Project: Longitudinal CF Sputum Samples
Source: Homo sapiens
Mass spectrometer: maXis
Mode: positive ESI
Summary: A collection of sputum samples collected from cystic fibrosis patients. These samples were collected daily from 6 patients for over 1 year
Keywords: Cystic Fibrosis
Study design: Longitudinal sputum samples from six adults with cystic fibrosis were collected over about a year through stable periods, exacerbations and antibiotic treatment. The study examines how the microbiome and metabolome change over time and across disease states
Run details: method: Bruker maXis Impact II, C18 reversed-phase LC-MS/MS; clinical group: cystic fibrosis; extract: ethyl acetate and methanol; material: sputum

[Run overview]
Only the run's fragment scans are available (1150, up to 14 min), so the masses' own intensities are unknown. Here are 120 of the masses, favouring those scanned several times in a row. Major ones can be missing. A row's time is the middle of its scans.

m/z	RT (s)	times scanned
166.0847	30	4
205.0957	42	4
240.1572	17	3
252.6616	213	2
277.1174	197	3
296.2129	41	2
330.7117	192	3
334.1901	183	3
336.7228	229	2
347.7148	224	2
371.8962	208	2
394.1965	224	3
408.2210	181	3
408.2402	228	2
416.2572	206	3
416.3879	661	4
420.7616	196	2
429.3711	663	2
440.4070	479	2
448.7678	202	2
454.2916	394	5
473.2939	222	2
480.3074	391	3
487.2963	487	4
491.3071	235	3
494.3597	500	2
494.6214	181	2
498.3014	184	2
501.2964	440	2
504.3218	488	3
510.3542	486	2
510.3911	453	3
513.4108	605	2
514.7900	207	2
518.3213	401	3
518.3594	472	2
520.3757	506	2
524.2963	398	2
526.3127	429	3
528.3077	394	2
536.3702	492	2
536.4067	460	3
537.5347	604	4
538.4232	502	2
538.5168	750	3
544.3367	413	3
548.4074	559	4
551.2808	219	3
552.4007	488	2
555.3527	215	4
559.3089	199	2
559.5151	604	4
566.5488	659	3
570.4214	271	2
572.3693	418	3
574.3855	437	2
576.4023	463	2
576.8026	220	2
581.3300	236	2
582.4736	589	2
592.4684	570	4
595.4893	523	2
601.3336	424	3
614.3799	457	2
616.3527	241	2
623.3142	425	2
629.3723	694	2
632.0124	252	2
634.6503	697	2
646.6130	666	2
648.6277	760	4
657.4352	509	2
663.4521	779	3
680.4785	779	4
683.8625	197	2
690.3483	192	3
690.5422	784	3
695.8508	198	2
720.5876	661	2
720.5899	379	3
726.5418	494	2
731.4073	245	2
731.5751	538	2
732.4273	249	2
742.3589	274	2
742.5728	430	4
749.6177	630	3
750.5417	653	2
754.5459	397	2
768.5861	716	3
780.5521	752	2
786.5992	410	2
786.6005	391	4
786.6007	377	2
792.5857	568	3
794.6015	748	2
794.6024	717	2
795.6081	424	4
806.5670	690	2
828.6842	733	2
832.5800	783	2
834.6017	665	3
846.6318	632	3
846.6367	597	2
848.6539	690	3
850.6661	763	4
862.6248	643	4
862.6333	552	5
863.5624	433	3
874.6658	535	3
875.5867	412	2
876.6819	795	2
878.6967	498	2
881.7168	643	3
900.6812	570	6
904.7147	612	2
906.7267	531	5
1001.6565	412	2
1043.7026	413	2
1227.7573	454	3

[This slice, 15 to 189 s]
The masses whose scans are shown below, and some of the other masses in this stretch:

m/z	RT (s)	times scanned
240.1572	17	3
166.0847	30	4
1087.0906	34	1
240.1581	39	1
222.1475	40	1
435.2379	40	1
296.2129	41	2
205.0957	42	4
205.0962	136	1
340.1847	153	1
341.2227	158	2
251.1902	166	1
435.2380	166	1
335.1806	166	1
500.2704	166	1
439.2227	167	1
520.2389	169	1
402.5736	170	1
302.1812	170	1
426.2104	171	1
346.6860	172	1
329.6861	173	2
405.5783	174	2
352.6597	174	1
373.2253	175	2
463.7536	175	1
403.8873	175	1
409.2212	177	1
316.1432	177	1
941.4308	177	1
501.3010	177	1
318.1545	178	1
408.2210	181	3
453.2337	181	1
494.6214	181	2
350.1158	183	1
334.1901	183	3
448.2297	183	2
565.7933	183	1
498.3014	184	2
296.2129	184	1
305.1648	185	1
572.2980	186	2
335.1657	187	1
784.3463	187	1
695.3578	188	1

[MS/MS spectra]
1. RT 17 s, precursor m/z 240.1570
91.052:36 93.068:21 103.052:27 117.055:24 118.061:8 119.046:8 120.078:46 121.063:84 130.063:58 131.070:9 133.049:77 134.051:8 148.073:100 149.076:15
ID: The ion is C13H22NO3+. Some main peaks are unassigned, so the spectrum may be mixed.

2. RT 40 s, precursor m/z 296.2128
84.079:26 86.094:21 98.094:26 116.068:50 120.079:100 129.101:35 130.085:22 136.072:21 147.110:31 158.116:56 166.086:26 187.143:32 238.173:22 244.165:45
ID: Low-mass fragments fit 147.110 C6H15N2O2+, 86.094 C5H12N+, 84.079 C5H10N+.

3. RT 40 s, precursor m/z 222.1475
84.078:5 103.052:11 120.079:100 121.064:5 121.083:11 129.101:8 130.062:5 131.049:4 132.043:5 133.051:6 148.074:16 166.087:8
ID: The ion is C13H20NO2+. Another ion of the same compound would help confirm this.
Assigned peaks: 148.074 C9H10NO+ (C4H10O lost); 121.064 C8H9O+ (C5H11NO lost); 120.079 C8H10N+ (C5H10O2 lost); 103.052 C8H7+ (C5H13NO2 lost)

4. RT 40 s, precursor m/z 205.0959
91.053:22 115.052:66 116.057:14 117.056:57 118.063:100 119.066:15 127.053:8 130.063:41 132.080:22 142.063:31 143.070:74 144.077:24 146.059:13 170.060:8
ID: Tentatively Tryptophan, NC(Cc1c[nH]c2ccccc12)C(=O)O (C11H12N2O2, [M+H]+).
Assigned peaks: 170.060 C11H8NO+ (H2O + NH3 lost); 146.059 C9H8NO+ (C2H5NO lost); 142.063 C10H8N+ (CH5NO2 lost); 132.080 C9H10N+ (C2H3NO2 lost); 130.063 C9H8N+ (C2H5NO2 lost); 127.053 C10H7+ (CH6N2O2 lost); 115.052 C9H7+ (C2H6N2O2 lost); 91.053 C7H7+ (C4H6N2O2 lost)
Candidates for C11H12N2O2 [M+H]+, with the chance of each: 0.51 Tryptophan, NC(Cc1c[nH]c2ccccc12)C(=O)O; 0.49 none of these

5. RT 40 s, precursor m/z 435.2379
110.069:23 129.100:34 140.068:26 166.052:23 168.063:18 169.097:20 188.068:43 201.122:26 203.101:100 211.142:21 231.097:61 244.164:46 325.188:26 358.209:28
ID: No confident match or formula.

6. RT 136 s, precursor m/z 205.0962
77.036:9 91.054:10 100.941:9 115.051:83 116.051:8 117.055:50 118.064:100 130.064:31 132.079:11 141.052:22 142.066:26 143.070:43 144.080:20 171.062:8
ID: Tentative composition C11H13N2O2+. A better scan would help confirm this.

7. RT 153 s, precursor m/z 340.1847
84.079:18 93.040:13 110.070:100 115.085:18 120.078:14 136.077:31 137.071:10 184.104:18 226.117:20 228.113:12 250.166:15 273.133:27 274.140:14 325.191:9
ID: Low-mass fragments fit 115.085 C5H11N2O+.

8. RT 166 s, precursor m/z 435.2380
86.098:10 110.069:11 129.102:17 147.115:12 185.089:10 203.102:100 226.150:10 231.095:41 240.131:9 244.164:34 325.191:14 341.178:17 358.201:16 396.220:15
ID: Unassigned.

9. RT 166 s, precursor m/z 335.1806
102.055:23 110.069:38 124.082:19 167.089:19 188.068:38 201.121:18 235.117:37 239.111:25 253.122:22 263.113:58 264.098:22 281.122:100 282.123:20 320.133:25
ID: Low-mass fragments fit 102.055 C4H8NO2+.

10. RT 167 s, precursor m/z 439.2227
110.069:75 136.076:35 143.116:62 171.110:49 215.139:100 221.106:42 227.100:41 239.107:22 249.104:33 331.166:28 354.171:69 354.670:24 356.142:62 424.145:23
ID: Unknown.

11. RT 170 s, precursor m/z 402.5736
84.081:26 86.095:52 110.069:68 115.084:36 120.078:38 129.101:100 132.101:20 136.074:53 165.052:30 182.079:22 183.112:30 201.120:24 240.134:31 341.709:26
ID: Low-mass fragments fit 86.095 C5H12N+, 84.081 C5H10N+.

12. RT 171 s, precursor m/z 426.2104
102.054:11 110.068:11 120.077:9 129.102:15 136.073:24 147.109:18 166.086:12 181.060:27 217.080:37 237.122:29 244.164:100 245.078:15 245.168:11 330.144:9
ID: Tentative composition C22H28N5O4+. A better scan would help confirm this.
Assigned peaks: 330.144 C17H20N3O4+ (C5H8N2 lost); 244.164 C11H22N3O3+ (C11H6N2O lost); 237.122 C12H17N2O3+ (C10H11N3O lost); 181.060 C8H9N2O3+; 166.086 C9H12NO2+; 129.102 C6H13N2O+; 120.077 C3H10N3O2+; 102.054 C4H8NO2+

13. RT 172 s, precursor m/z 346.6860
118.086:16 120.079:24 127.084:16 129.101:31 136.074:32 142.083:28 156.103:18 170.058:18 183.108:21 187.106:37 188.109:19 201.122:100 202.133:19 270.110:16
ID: Low-mass fragments fit 118.086 C5H12NO2+.

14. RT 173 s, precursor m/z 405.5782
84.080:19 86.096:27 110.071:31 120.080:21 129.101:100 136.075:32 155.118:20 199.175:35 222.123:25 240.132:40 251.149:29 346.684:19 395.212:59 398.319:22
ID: Low-mass fragments fit 155.118 C8H15N2O+, 86.096 C5H12N+, 84.080 C5H10N+.

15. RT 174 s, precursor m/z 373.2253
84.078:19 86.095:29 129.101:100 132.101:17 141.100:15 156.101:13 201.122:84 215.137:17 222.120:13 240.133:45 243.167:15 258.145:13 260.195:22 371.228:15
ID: Low-mass fragments fit 86.095 C5H12N+.

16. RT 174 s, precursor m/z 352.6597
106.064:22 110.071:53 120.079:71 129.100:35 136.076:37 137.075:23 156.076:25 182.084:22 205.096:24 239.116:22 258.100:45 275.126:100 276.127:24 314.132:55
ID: No confident match or formula.

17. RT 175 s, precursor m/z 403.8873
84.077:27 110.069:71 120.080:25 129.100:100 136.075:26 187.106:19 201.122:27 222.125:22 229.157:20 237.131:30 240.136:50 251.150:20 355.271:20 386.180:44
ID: Low-mass fragments fit 120.080 C8H10N+.

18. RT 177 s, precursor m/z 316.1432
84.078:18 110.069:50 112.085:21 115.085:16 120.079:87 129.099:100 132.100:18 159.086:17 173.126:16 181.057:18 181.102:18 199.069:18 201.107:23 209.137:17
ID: Low-mass fragments fit 115.085 C5H11N2O+.

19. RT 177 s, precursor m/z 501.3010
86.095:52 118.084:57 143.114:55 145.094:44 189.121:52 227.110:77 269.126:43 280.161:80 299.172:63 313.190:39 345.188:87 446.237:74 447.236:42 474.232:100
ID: Tentative composition C22H41N6O7+. This spectrum alone may not be enough to confirm it.
Assigned peaks: 313.190 C19H25N2O2+; 269.126 C16H17N2O2+; 86.095 C5H12N+

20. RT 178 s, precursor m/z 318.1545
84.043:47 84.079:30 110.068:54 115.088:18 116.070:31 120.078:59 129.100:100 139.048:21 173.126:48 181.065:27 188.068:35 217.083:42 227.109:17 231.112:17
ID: Low-mass fragments fit 116.070 C5H10NO2+, 84.079 C5H10N+.

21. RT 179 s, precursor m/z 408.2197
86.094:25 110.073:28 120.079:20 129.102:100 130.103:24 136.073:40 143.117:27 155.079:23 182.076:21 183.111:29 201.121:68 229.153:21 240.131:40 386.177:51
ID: Not annotated.

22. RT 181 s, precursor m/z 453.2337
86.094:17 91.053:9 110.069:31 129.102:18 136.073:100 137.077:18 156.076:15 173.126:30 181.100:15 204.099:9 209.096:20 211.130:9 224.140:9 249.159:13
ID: Tentatively CC(C)CC(NC(=O)C(N)CO)C(=O)NC(Cc1ccc(O)cc1)C(=O)NC(C)C(=O)O or a related isomer (C21H32N4O7, [M+H]+). Likely class: Polypeptides. A better scan would help confirm this.
Assigned peaks: 249.159 C14H21N2O2+; 224.140 C16H18N+; 211.130 C12H19O3+; 209.096 C15H13O+; 181.100 C14H13+; 173.126 C8H17N2O2+; 156.076 C6H10N3O2+; 129.102 C6H13N2O+; 110.069 C5H8N3+; 91.053 C7H7+; 86.094 C5H12N+
Candidates for C21H32N4O7 [M+H]+, with the chance of each: 0.13 CC(C)CC(NC(=O)C(N)CO)C(=O)NC(Cc1ccc(O)cc1)C(=O)NC(C)C(=O)O; 0.03 CCC(C)C(NC(=O)C(N)CO)C(=O)NC(Cc1ccc(O)cc1)C(=O)NC(C)C(=O)O (in silico); 0.84 none of these

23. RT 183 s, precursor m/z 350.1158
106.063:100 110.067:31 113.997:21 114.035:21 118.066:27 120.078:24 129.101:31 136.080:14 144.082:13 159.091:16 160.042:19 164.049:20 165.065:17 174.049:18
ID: [M+H]+ of C16H19N3O4S; probably Ampicillin, CC1(C)SC2C(NC(=O)C(N)c3ccccc3)C(=O)N2C1C(=O)O or a near isomer.
Assigned peaks: 174.049 C5H8N3O4+ (C11H12S lost); 165.065 C8H9N2O2+ (C8H11NO2S lost); 160.042 C6H10NO2S+ (C10H10N2O2 lost); 159.091 C10H11N2+ (C6H9NO4S lost); 144.082 C7H14NS+; 129.101 C6H13N2O+; 118.066 C8H8N+; 106.063 C7H8N+

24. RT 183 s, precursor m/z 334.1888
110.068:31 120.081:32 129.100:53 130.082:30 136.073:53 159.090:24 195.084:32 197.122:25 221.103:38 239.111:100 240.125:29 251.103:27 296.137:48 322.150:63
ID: Low-mass fragments fit 120.081 C8H10N+.

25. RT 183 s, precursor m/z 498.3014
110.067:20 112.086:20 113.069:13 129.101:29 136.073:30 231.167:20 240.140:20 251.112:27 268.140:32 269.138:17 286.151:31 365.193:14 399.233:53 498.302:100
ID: C22H40N7O6+; most likely C22H39N7O6 as [M+H]+. No structure assigned. A better scan would help confirm this.
Assigned peaks: 498.302 C22H40N7O6+ precursor; 399.233 C17H31N6O5+ (C5H9NO lost); 268.140 C11H18N5O3+; 251.112 C11H15N4O3+; 129.101 C6H13N2O+; 112.086 C5H10N3+
Candidates for C22H39N7O6 [M+H]+, with the chance of each: 0.11 CC(C)CC(NC(=O)C(CCCNC(=N)N)NC(=O)C1CCC(=O)N1)C(=O)NC(C(=O)O)C(C)C (in silico); 0.04 CCC(C)C(NC(=O)C(CCCNC(=N)N)NC(=O)C1CCC(=O)N1)C(=O)NC(C(=O)O)C(C)C (in silico); 0.85 none of these

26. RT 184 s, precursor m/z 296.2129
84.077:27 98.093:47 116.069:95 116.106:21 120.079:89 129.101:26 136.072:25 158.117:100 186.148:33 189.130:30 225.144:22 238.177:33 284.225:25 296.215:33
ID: No annotation.

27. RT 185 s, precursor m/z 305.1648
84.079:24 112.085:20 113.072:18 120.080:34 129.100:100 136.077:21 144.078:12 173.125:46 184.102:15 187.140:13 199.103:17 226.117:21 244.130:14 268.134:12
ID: Low-mass fragments fit 120.080 C8H10N+, 84.079 C5H10N+.

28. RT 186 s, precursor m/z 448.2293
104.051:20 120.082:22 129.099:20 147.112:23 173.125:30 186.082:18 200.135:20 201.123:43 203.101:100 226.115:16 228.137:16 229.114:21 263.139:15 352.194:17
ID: No annotation.

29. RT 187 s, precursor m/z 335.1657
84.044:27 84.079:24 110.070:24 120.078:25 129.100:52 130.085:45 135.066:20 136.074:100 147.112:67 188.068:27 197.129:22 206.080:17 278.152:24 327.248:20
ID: Low-mass fragments fit 84.079 C5H10N+, 84.044 C4H6NO+.

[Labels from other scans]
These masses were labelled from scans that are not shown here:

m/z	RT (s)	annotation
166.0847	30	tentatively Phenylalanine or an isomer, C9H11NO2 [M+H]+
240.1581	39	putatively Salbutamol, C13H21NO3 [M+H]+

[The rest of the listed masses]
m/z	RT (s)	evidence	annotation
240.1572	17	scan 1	probably C13H22NO3+ (the spectrum may be mixed)
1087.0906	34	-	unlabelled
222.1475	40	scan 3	probably C13H20NO2+
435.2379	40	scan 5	unlabelled
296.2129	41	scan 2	unlabelled
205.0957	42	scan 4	tentatively Tryptophan, C11H12N2O2 [M+H]+
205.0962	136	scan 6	tentatively C11H13N2O2+
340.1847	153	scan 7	unlabelled
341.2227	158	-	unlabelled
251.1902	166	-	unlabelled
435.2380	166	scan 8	unlabelled
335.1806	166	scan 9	unlabelled
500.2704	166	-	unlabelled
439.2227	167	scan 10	unlabelled
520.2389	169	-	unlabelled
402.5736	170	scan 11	unlabelled
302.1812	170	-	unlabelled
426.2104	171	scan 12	tentatively C22H28N5O4+
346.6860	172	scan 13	unlabelled
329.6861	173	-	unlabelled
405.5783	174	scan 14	unlabelled
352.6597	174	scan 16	unlabelled
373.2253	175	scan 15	unlabelled
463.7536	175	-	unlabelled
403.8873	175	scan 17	unlabelled
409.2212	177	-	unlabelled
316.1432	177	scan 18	unlabelled
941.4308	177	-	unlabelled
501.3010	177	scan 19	tentatively C22H41N6O7+
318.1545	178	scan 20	unlabelled
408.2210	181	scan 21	unlabelled
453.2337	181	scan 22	tentatively CC(C)CC(NC(=O)C(N)CO)C(=O)NC(Cc1ccc(O)cc1)C(=O)NC(C)C(=O)O or an isomer, C21H32N4O7 [M+H]+
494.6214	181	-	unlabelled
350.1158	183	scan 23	likely Ampicillin or an isomer, C16H19N3O4S [M+H]+
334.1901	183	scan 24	unlabelled
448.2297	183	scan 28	unlabelled
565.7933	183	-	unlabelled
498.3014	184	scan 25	probably C22H39N7O6 [M+H]+
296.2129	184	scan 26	unlabelled
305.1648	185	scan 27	unlabelled
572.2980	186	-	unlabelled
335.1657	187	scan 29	unlabelled
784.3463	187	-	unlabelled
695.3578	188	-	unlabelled